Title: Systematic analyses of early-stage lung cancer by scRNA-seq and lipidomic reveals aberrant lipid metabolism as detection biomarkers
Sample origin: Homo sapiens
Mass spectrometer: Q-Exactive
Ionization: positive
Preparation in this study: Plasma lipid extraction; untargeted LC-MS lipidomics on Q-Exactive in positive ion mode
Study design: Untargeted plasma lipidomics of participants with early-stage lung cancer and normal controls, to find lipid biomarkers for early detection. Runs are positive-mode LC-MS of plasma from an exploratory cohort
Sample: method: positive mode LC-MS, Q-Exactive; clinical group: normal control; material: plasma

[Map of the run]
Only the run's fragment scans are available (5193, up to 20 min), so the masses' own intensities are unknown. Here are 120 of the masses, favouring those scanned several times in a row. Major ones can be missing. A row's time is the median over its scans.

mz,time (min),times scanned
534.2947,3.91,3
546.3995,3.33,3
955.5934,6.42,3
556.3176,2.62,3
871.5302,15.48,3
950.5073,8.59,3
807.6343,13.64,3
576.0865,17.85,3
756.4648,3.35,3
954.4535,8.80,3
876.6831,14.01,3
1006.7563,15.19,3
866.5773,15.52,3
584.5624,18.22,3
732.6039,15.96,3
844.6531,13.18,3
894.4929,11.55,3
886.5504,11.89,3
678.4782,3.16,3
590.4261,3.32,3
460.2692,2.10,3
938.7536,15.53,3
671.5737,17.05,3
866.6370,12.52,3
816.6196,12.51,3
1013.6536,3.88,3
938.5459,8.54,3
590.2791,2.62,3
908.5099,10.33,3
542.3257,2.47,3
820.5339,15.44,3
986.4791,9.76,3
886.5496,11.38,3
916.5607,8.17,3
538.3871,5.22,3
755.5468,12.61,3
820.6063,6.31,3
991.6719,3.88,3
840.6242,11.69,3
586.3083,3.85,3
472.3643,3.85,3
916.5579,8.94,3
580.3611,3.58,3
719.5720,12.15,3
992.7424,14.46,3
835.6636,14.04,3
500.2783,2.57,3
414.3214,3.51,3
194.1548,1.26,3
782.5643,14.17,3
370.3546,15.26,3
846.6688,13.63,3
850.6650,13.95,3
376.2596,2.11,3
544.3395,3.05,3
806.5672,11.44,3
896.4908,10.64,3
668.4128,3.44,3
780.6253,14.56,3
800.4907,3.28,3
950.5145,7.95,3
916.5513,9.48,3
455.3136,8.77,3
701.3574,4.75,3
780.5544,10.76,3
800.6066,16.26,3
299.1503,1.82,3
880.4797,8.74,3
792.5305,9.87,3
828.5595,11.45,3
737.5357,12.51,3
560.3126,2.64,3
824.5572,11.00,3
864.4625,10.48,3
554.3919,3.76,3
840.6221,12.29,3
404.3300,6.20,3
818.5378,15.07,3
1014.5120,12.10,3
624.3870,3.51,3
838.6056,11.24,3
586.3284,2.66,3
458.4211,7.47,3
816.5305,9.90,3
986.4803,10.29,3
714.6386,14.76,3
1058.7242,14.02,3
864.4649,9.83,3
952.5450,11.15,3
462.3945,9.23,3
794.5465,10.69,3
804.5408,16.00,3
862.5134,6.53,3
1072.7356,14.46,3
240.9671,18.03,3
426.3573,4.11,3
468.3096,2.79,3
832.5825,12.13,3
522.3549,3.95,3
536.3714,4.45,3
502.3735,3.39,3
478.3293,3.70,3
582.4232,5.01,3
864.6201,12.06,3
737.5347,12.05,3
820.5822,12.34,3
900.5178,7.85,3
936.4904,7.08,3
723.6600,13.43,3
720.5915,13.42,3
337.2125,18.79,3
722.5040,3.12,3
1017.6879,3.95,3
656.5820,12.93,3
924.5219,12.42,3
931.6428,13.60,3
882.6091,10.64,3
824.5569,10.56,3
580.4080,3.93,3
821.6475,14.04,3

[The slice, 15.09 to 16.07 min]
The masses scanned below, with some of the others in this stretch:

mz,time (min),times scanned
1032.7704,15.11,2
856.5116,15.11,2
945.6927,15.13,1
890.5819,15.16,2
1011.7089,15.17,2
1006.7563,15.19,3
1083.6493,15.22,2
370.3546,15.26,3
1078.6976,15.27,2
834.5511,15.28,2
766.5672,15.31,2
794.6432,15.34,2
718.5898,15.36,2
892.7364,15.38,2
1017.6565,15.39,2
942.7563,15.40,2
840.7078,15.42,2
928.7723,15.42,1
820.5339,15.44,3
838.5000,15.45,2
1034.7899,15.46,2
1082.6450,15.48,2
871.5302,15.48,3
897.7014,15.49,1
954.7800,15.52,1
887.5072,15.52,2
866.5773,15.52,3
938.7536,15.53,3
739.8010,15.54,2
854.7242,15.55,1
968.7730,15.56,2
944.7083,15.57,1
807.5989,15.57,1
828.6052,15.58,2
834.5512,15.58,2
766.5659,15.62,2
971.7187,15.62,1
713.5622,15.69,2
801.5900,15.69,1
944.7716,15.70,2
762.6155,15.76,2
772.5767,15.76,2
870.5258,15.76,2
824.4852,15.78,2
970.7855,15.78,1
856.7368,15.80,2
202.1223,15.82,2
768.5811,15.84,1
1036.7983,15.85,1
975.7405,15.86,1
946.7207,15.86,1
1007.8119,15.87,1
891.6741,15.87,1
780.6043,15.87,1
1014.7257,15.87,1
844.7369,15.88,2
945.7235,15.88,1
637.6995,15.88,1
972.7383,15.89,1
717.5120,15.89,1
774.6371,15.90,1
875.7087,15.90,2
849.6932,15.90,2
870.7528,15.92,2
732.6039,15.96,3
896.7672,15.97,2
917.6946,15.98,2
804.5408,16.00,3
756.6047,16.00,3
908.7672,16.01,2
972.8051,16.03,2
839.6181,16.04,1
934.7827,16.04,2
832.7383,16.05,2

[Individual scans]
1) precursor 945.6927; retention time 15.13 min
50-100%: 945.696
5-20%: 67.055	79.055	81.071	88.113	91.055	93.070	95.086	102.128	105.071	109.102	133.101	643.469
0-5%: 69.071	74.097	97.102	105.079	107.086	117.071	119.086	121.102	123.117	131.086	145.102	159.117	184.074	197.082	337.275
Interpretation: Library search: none. No confident formula. Small ions: 145.102 C11H13+, 133.101 C10H13+, 131.086 C10H11+, 123.117 C9H15+, 121.102 C9H13+, 119.086 C9H11+, 117.071 C9H9+, 109.102 C8H13+, 107.086 C8H11+, 105.071 C8H9+, 102.128 C6H16N+, 97.102 C7H13+, 95.086 C7H11+, 93.070 C7H9+, 91.055 C7H7+, 88.113 C5H14N+, 81.071 C6H9+, 79.055 C6H7+, 74.097 C4H12N+, 69.071 C5H9+, 67.055 C5H7+. Possible markers: 91.055 (benzyl or tropylium).

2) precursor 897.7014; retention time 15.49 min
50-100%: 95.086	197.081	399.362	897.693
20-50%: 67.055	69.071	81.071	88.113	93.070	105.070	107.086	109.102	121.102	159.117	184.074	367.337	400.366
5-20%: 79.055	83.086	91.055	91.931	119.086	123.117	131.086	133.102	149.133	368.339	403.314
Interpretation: Best ion formula, uncertain: C57H94NaO6+.
Peak formulas, by exact mass:
- 897.693 precursor
- 197.081 C10H13O4+
- 159.117 C12H15+
- 149.133 C11H17+
- 133.102 C10H13+
- 131.086 C10H11+
- 123.117 C9H15+
- 121.102 C9H13+
- 119.086 C9H11+
- 109.102 C8H13+
- 107.086 C8H11+
- 105.070 C8H9+
- 95.086 C7H11+
- 93.070 C7H9+
- 91.055 C7H7+
- 83.086 C6H11+
- 81.071 C6H9+
- 79.055 C6H7+
- 69.071 C5H9+
- 67.055 C5H7+

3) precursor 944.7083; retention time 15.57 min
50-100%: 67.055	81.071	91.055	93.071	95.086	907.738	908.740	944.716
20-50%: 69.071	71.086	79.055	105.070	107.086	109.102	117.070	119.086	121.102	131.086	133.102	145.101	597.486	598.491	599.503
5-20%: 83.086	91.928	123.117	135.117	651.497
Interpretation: Best ion formula, uncertain: C58H99KNO6+. This ion alone may not settle the call. (p = 0.80).
Peak formulas, by exact mass:
- 944.716 precursor
- 599.503 C39H67O4+
- 598.491 C41H67K+•
- 145.101 C11H13+
- 135.117 C10H15+
- 133.102 C10H13+
- 131.086 C10H11+
- 123.117 C9H15+
- 121.102 C9H13+
- 119.086 C9H11+
- 117.070 C9H9+
- 109.102 C8H13+
- 107.086 C8H11+
- 105.070 C8H9+
- 95.086 C7H11+
- 93.071 C7H9+
- 91.055 C7H7+
- 83.086 C6H11+
- 81.071 C6H9+
- 79.055 C6H7+
- 71.086 C5H11+
- 69.071 C5H9+
- 67.055 C5H7+

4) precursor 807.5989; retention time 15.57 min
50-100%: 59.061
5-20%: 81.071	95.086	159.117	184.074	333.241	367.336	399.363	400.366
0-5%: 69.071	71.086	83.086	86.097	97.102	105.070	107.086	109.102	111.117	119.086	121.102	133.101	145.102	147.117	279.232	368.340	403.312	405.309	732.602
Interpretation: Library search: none. No confident formula. Small ions: 159.117 C12H15+, 95.086 C7H11+, 81.071 C6H9+, 59.061 C2H7N2+.

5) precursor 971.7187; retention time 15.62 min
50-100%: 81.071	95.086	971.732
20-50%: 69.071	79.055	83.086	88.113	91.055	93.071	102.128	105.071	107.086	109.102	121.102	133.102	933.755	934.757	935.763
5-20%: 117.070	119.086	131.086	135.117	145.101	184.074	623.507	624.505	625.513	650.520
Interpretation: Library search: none. No confident formula. Small ions: 145.101 C11H13+, 135.117 C10H15+, 133.102 C10H13+, 131.086 C10H11+, 121.102 C9H13+, 119.086 C9H11+, 117.070 C9H9+, 109.102 C8H13+, 107.086 C8H11+, 105.071 C8H9+, 102.128 C6H16N+, 95.086 C7H11+, 93.071 C7H9+, 91.055 C7H7+, 88.113 C5H14N+, 83.086 C6H11+, 81.071 C6H9+, 79.055 C6H7+, 69.071 C5H9+. Possible markers: 91.055 (benzyl or tropylium).

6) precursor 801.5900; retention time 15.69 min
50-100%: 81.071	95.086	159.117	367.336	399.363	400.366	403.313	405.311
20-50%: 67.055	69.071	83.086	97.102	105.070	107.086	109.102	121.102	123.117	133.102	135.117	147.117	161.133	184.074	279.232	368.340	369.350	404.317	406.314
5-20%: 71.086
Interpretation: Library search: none. No confident formula. Small ions: 159.117 C12H15+, 147.117 C11H15+, 135.117 C10H15+, 133.102 C10H13+, 123.117 C9H15+, 121.102 C9H13+, 109.102 C8H13+, 107.086 C8H11+, 105.070 C8H9+, 97.102 C7H13+, 95.086 C7H11+, 83.086 C6H11+, 81.071 C6H9+, 71.086 C5H11+, 69.071 C5H9+, 67.055 C5H7+.

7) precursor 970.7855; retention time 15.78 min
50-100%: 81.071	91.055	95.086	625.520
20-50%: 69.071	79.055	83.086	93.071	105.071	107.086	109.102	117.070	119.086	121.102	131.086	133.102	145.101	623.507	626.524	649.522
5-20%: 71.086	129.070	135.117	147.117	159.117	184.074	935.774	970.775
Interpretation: triacylglycerol; TG 60:11; C63H100O6; [M+NH4]+.
Peak formulas, by exact mass:
- 935.774 C63H101NO4+•
- 649.522 C43H69O4+
- 625.520 C41H69O4+
- 623.507 C41H67O4+
- 159.117 C12H15+
- 147.117 C11H15+
- 145.101 C11H13+
- 135.117 C10H15+
- 133.102 C10H13+
- 131.086 C10H11+
- 129.070 C10H9+
- 121.102 C9H13+
- 119.086 C9H11+
- 117.070 C9H9+
- 109.102 C8H13+
- 107.086 C8H11+
- 105.071 C8H9+
- 95.086 C7H11+
- 93.071 C7H9+
- 91.055 C7H7+
- 83.086 C6H11+
- 81.071 C6H9+
- 79.055 C6H7+
- 71.086 C5H11+
- 69.071 C5H9+

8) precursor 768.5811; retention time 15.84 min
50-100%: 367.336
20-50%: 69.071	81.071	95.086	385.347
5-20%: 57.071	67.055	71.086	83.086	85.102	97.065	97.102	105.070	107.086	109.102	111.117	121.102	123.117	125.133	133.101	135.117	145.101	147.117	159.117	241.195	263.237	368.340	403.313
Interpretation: Best ion formula, uncertain: C40H82NO12+. This spectrum alone may not be enough to confirm it. (p = 0.56).
Peak formulas, by exact mass:
- 385.347 C27H45O+
- 367.336 C27H43+
- 263.237 C18H31O+
- 241.195 C18H25+
- 159.117 C12H15+
- 147.117 C11H15+
- 145.101 C11H13+
- 135.117 C10H15+
- 133.101 C10H13+
- 125.133 C9H17+
- 123.117 C9H15+
- 121.102 C9H13+
- 111.117 C8H15+
- 109.102 C8H13+
- 107.086 C8H11+
- 105.070 C8H9+
- 97.102 C7H13+
- 97.065 C6H9O+
- 95.086 C7H11+
- 85.102 C6H13+
- 83.086 C6H11+
- 81.071 C6H9+
- 71.086 C5H11+
- 69.071 C5H9+
- 67.055 C5H7+
- 57.071 C4H9+
Ranked candidates for C40H78O12 [M+NH4]+:
- 0.23 CCCCCCCCCCCC(=O)OCCOCCOCCOCCOCCOCCOCCOCCOCCOC(=O)CCCCCCCCC
- 0.77 other

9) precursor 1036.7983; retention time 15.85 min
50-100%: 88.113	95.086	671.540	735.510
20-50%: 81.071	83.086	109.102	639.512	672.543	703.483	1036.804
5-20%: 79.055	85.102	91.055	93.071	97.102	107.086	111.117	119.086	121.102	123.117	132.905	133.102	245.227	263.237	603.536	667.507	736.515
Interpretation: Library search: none. No confident formula. Small ions: 133.102 C10H13+, 123.117 C9H15+, 121.102 C9H13+, 119.086 C9H11+, 111.117 C8H15+, 109.102 C8H13+, 107.086 C8H11+, 97.102 C7H13+, 95.086 C7H11+, 93.071 C7H9+, 91.055 C7H7+, 88.113 C5H14N+, 85.102 C6H13+, 83.086 C6H11+, 81.071 C6H9+, 79.055 C6H7+.

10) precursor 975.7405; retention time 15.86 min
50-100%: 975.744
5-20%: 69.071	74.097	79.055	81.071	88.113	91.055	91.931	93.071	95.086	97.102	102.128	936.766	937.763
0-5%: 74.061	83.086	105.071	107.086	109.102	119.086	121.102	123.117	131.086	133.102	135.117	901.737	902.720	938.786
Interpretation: Elutes with scan 7, and together they fit one molecule, C63H100O6, as [M+NH4]+ there and [M+Na]+ here. So this ion is probably C63H100NaO6+.
Peak formulas, by exact mass:
- 975.744 precursor
- 901.737 C59H97O6+ loss of C4H3Na
- 135.117 C10H15+
- 133.102 C10H13+
- 131.086 C10H11+
- 123.117 C9H15+
- 121.102 C9H13+
- 119.086 C9H11+
- 109.102 C8H13+
- 107.086 C8H11+
- 105.071 C8H9+
- 97.102 C7H13+
- 95.086 C7H11+
- 93.071 C7H9+
- 91.055 C7H7+
- 83.086 C6H11+
- 81.071 C6H9+
- 79.055 C6H7+
- 69.071 C5H9+

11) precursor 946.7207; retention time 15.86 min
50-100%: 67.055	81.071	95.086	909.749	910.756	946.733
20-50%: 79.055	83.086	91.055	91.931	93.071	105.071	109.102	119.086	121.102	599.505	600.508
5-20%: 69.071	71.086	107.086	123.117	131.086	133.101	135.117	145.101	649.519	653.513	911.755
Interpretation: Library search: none. No confident formula. Small ions: 135.117 C10H15+, 133.101 C10H13+, 131.086 C10H11+, 123.117 C9H15+, 121.102 C9H13+, 119.086 C9H11+, 109.102 C8H13+, 107.086 C8H11+, 105.071 C8H9+, 95.086 C7H11+, 93.071 C7H9+, 91.055 C7H7+, 83.086 C6H11+, 81.071 C6H9+, 79.055 C6H7+, 71.086 C5H11+, 69.071 C5H9+, 67.055 C5H7+. Possible markers: 91.055 (benzyl or tropylium).

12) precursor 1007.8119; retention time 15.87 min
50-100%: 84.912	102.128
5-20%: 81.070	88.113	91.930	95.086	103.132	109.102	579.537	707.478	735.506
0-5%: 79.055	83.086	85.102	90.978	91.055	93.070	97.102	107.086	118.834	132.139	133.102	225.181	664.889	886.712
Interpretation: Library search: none. No confident formula. Small ions: 109.102 C8H13+, 102.128 C6H16N+, 95.086 C7H11+, 88.113 C5H14N+, 81.070 C6H9+.

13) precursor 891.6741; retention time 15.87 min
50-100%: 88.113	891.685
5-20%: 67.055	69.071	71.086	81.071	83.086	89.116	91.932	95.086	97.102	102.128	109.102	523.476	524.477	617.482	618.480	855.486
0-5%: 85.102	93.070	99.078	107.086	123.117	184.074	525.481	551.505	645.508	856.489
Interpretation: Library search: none. No confident formula. Small ions: 109.102 C8H13+, 102.128 C6H16N+, 97.102 C7H13+, 95.086 C7H11+, 88.113 C5H14N+, 83.086 C6H11+, 81.071 C6H9+, 71.086 C5H11+, 69.071 C5H9+, 67.055 C5H7+.

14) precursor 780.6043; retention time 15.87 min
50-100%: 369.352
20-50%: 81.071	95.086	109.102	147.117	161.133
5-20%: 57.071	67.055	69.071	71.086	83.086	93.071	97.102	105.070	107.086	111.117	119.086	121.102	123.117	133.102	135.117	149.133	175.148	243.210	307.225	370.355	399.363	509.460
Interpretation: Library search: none. No confident formula. Small ions: 161.133 C12H17+, 149.133 C11H17+, 147.117 C11H15+, 135.117 C10H15+, 133.102 C10H13+, 123.117 C9H15+, 121.102 C9H13+, 119.086 C9H11+, 111.117 C8H15+, 109.102 C8H13+, 107.086 C8H11+, 105.070 C8H9+, 97.102 C7H13+, 95.086 C7H11+, 93.071 C7H9+, 83.086 C6H11+, 81.071 C6H9+, 71.086 C5H11+, 69.071 C5H9+, 67.055 C5H7+, 57.071 C4H9+.

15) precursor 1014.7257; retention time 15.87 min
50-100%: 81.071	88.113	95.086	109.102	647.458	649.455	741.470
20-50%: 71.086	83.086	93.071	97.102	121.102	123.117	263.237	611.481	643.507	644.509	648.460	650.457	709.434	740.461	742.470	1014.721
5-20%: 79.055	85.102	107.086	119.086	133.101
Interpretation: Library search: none. No confident formula. Small ions: 133.101 C10H13+, 123.117 C9H15+, 121.102 C9H13+, 119.086 C9H11+, 109.102 C8H13+, 107.086 C8H11+, 97.102 C7H13+, 95.086 C7H11+, 93.071 C7H9+, 88.113 C5H14N+, 85.102 C6H13+, 83.086 C6H11+, 81.071 C6H9+, 79.055 C6H7+, 71.086 C5H11+.

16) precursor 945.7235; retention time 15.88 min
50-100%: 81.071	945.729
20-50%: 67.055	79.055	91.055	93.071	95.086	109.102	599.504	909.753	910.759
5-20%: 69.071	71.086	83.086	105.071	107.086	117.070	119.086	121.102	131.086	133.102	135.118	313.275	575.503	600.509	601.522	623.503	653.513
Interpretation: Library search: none. No confident formula. Mass differences fit HCl to 909.753. Small ions: 135.118 C10H15+, 133.102 C10H13+, 131.086 C10H11+, 121.102 C9H13+, 119.086 C9H11+, 117.070 C9H9+, 109.102 C8H13+, 107.086 C8H11+, 105.071 C8H9+, 95.086 C7H11+, 93.071 C7H9+, 91.055 C7H7+, 83.086 C6H11+, 81.071 C6H9+, 79.055 C6H7+, 71.086 C5H11+, 69.071 C5H9+, 67.055 C5H7+. Possible markers: 91.055 (benzyl or tropylium).

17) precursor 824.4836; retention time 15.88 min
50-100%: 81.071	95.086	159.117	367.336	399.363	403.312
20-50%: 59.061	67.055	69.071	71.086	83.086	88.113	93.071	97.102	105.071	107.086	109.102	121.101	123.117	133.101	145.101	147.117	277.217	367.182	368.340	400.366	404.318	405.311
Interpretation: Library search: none. No confident formula. Small ions: 159.117 C12H15+, 147.117 C11H15+, 145.101 C11H13+, 133.101 C10H13+, 123.117 C9H15+, 121.101 C9H13+, 109.102 C8H13+, 107.086 C8H11+, 105.071 C8H9+, 97.102 C7H13+, 95.086 C7H11+, 93.071 C7H9+, 88.113 C5H14N+, 83.086 C6H11+, 81.071 C6H9+, 71.086 C5H11+, 69.071 C5H9+, 67.055 C5H7+, 59.061 C2H7N2+.

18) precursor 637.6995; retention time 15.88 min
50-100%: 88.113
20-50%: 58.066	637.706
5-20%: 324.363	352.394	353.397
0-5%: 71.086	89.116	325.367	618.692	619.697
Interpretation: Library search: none. Formula candidates: C42H89N2O+, score 0.28. Small ions: 88.113 C5H14N+, 58.066 C3H8N+.

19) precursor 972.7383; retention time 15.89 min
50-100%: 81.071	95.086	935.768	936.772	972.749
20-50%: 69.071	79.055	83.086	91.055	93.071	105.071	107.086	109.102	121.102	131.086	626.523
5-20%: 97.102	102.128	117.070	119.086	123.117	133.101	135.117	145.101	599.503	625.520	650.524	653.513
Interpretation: Best ion formula, uncertain: C60H103KNO6+. This ion alone may not settle the call. (p = 0.52).
Peak formulas, by exact mass:
- 972.749 precursor
- 626.523 C43H71K+•
- 599.503 C39H67O4+
- 145.101 C11H13+
- 135.117 C10H15+
- 133.101 C10H13+
- 131.086 C10H11+
- 123.117 C9H15+
- 121.102 C9H13+
- 119.086 C9H11+
- 117.070 C9H9+
- 109.102 C8H13+
- 107.086 C8H11+
- 105.071 C8H9+
- 102.128 C6H16N+
- 97.102 C7H13+
- 95.086 C7H11+
- 93.071 C7H9+
- 91.055 C7H7+
- 83.086 C6H11+
- 81.071 C6H9+
- 79.055 C6H7+
- 69.071 C5H9+

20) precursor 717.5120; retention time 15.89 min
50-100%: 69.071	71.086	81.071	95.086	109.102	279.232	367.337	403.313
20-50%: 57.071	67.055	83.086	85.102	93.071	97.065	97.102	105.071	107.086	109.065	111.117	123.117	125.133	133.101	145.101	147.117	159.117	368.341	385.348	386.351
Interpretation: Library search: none. No confident formula. Small ions: 159.117 C12H15+, 147.117 C11H15+, 145.101 C11H13+, 133.101 C10H13+, 125.133 C9H17+, 123.117 C9H15+, 111.117 C8H15+, 109.102 C8H13+, 107.086 C8H11+, 105.071 C8H9+, 97.102 C7H13+, 95.086 C7H11+, 93.071 C7H9+, 85.102 C6H13+, 83.086 C6H11+, 81.071 C6H9+, 71.086 C5H11+, 69.071 C5H9+, 67.055 C5H7+, 57.071 C4H9+.

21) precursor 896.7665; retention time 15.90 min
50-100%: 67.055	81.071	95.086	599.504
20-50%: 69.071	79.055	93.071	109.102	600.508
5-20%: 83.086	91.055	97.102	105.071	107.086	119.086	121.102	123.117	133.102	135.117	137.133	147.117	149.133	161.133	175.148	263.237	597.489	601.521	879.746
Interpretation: triacylglycerol; TG 54:6; C57H98O6; [M+NH4]+.
Peak formulas, by exact mass:
- 879.746 C57H99O6+ loss of NH3
- 601.521 C39H69O4+
- 599.504 C39H67O4+
- 597.489 C39H65O4+
- 263.237 C18H31O+
- 175.148 C13H19+
- 161.133 C12H17+
- 149.133 C11H17+
- 147.117 C11H15+
- 137.133 C10H17+
- 135.117 C10H15+
- 133.102 C10H13+
- 123.117 C9H15+
- 121.102 C9H13+
- 119.086 C9H11+
- 109.102 C8H13+
- 107.086 C8H11+
- 105.071 C8H9+
- 97.102 C7H13+
- 95.086 C7H11+
- 93.071 C7H9+
- 91.055 C7H7+
- 83.086 C6H11+
- 81.071 C6H9+
- 79.055 C6H7+
- 69.071 C5H9+
- 67.055 C5H7+

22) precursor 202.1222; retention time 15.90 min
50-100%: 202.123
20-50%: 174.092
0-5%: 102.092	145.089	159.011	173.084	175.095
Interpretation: [M+H]+ of C13H15NO; best candidate, uncertain: 6-ethoxy-2,4-dimethylquinoline, CCOc1ccc2nc(C)cc(C)c2c1. (p = 0.66).
Peak formulas, by exact mass:
- 202.123 precursor
- 174.092 C11H12NO+ loss of C2H4
Ranked candidates for C13H15NO [M+H]+:
- 0.66 6-ethoxy-2,4-dimethylquinoline, CCOc1ccc2nc(C)cc(C)c2c1
- 0.34 other

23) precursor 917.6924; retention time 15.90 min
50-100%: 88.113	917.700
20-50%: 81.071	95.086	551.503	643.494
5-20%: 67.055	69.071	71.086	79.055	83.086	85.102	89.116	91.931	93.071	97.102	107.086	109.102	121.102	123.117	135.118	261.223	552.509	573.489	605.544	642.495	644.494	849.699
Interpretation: Comes out with scan 21, and the two masses fit one molecule, C57H98O6, as [M+NH4]+ there and [M+K]+ here. From this scan alone: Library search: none. No confident formula. Small ions: 135.118 C10H15+, 123.117 C9H15+, 121.102 C9H13+, 109.102 C8H13+, 107.086 C8H11+, 97.102 C7H13+, 95.086 C7H11+, 93.071 C7H9+, 88.113 C5H14N+, 85.102 C6H13+, 83.086 C6H11+, 81.071 C6H9+, 79.055 C6H7+, 71.086 C5H11+, 69.071 C5H9+, 67.055 C5H7+.

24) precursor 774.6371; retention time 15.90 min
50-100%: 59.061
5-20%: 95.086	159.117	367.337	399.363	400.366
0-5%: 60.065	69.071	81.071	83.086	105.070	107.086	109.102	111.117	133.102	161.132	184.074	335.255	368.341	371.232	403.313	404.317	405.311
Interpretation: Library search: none. No confident formula. Small ions: 159.117 C12H15+, 95.086 C7H11+, 59.061 C2H7N2+.

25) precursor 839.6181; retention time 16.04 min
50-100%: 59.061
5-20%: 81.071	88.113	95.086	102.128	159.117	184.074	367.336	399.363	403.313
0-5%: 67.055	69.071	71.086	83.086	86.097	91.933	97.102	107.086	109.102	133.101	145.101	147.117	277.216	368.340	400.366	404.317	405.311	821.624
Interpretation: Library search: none. No confident formula. Small ions: 159.117 C12H15+, 102.128 C6H16N+, 95.086 C7H11+, 88.113 C5H14N+, 81.071 C6H9+, 59.061 C2H7N2+.

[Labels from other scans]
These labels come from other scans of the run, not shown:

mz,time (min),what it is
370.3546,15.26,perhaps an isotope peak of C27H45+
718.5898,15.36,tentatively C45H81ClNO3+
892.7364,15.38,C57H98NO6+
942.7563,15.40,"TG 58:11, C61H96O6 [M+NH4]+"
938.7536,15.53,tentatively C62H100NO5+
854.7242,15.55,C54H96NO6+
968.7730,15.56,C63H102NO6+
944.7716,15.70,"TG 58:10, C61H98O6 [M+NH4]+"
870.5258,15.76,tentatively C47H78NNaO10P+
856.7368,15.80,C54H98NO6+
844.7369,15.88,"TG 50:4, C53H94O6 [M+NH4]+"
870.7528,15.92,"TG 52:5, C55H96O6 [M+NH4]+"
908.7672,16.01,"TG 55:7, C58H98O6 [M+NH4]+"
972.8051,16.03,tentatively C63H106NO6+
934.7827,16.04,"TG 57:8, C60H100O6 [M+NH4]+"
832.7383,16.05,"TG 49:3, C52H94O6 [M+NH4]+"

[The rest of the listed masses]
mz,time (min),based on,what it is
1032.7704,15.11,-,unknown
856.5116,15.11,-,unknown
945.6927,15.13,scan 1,unknown
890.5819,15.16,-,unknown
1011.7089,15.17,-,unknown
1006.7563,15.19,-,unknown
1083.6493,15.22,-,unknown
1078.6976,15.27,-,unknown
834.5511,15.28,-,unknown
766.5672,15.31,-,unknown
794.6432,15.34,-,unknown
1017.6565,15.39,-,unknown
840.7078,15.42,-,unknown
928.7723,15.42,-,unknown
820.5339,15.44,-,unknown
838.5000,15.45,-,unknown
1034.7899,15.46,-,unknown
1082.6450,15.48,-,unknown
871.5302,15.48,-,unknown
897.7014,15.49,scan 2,tentatively C57H94NaO6+
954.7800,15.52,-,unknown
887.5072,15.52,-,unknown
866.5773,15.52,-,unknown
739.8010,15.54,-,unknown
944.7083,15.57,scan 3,tentatively C58H99KNO6+
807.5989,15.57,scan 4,unknown
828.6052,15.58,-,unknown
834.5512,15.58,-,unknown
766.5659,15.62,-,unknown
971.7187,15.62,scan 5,unknown
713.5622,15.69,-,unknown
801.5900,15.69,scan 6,unknown
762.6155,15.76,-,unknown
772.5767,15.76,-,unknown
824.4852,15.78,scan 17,unknown
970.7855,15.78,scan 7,"TG 60:11, C63H100O6 [M+NH4]+"
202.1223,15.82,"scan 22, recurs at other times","tentatively 6-ethoxy-2,4-dimethylquinoline, C13H15NO [M+H]+ (perhaps background, or a peak's tail)"
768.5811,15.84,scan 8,tentatively C40H82NO12+
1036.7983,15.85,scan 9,unknown
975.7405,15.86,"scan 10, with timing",probably [M+Na]+ of the molecule that gives 970.7855 (TG 60:11)
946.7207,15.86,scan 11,unknown
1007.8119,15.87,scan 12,unknown
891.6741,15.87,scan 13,unknown
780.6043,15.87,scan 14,unknown
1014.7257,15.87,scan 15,unknown
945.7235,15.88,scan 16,unknown
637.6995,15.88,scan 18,unknown
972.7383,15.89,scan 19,tentatively C60H103KNO6+
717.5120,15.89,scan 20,unknown
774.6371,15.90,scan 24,unknown
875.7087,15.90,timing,probably [M+Na]+ of the molecule that gives 870.7528 (TG 52:5)
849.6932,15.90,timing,probably [M+Na]+ of the molecule that gives 844.7369 (TG 50:4)
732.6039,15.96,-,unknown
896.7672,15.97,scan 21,"TG 54:6, C57H98O6 [M+NH4]+"
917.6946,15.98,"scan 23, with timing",probably [M+K]+ of the molecule that gives 896.7672 (TG 54:6)
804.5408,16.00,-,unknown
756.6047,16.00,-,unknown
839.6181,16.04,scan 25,unknown

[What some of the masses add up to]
- At 15.78 min, 2 masses probably come from one molecule, TG 60:11 (C63H100O6): 970.7855 [M+NH4]+ and 975.7405 [M+Na]+.
- At 15.88 min, 2 masses probably come from one molecule, TG 50:4 (C53H94O6): 844.7369 [M+NH4]+ and 849.6932 [M+Na]+.
- At 15.92 min, 2 masses probably come from one molecule, TG 52:5 (C55H96O6): 870.7528 [M+NH4]+ and 875.7087 [M+Na]+.
- At 15.97 min, 2 masses probably come from one molecule, TG 54:6 (C57H98O6): 896.7672 [M+NH4]+ and 917.6946 [M+K]+.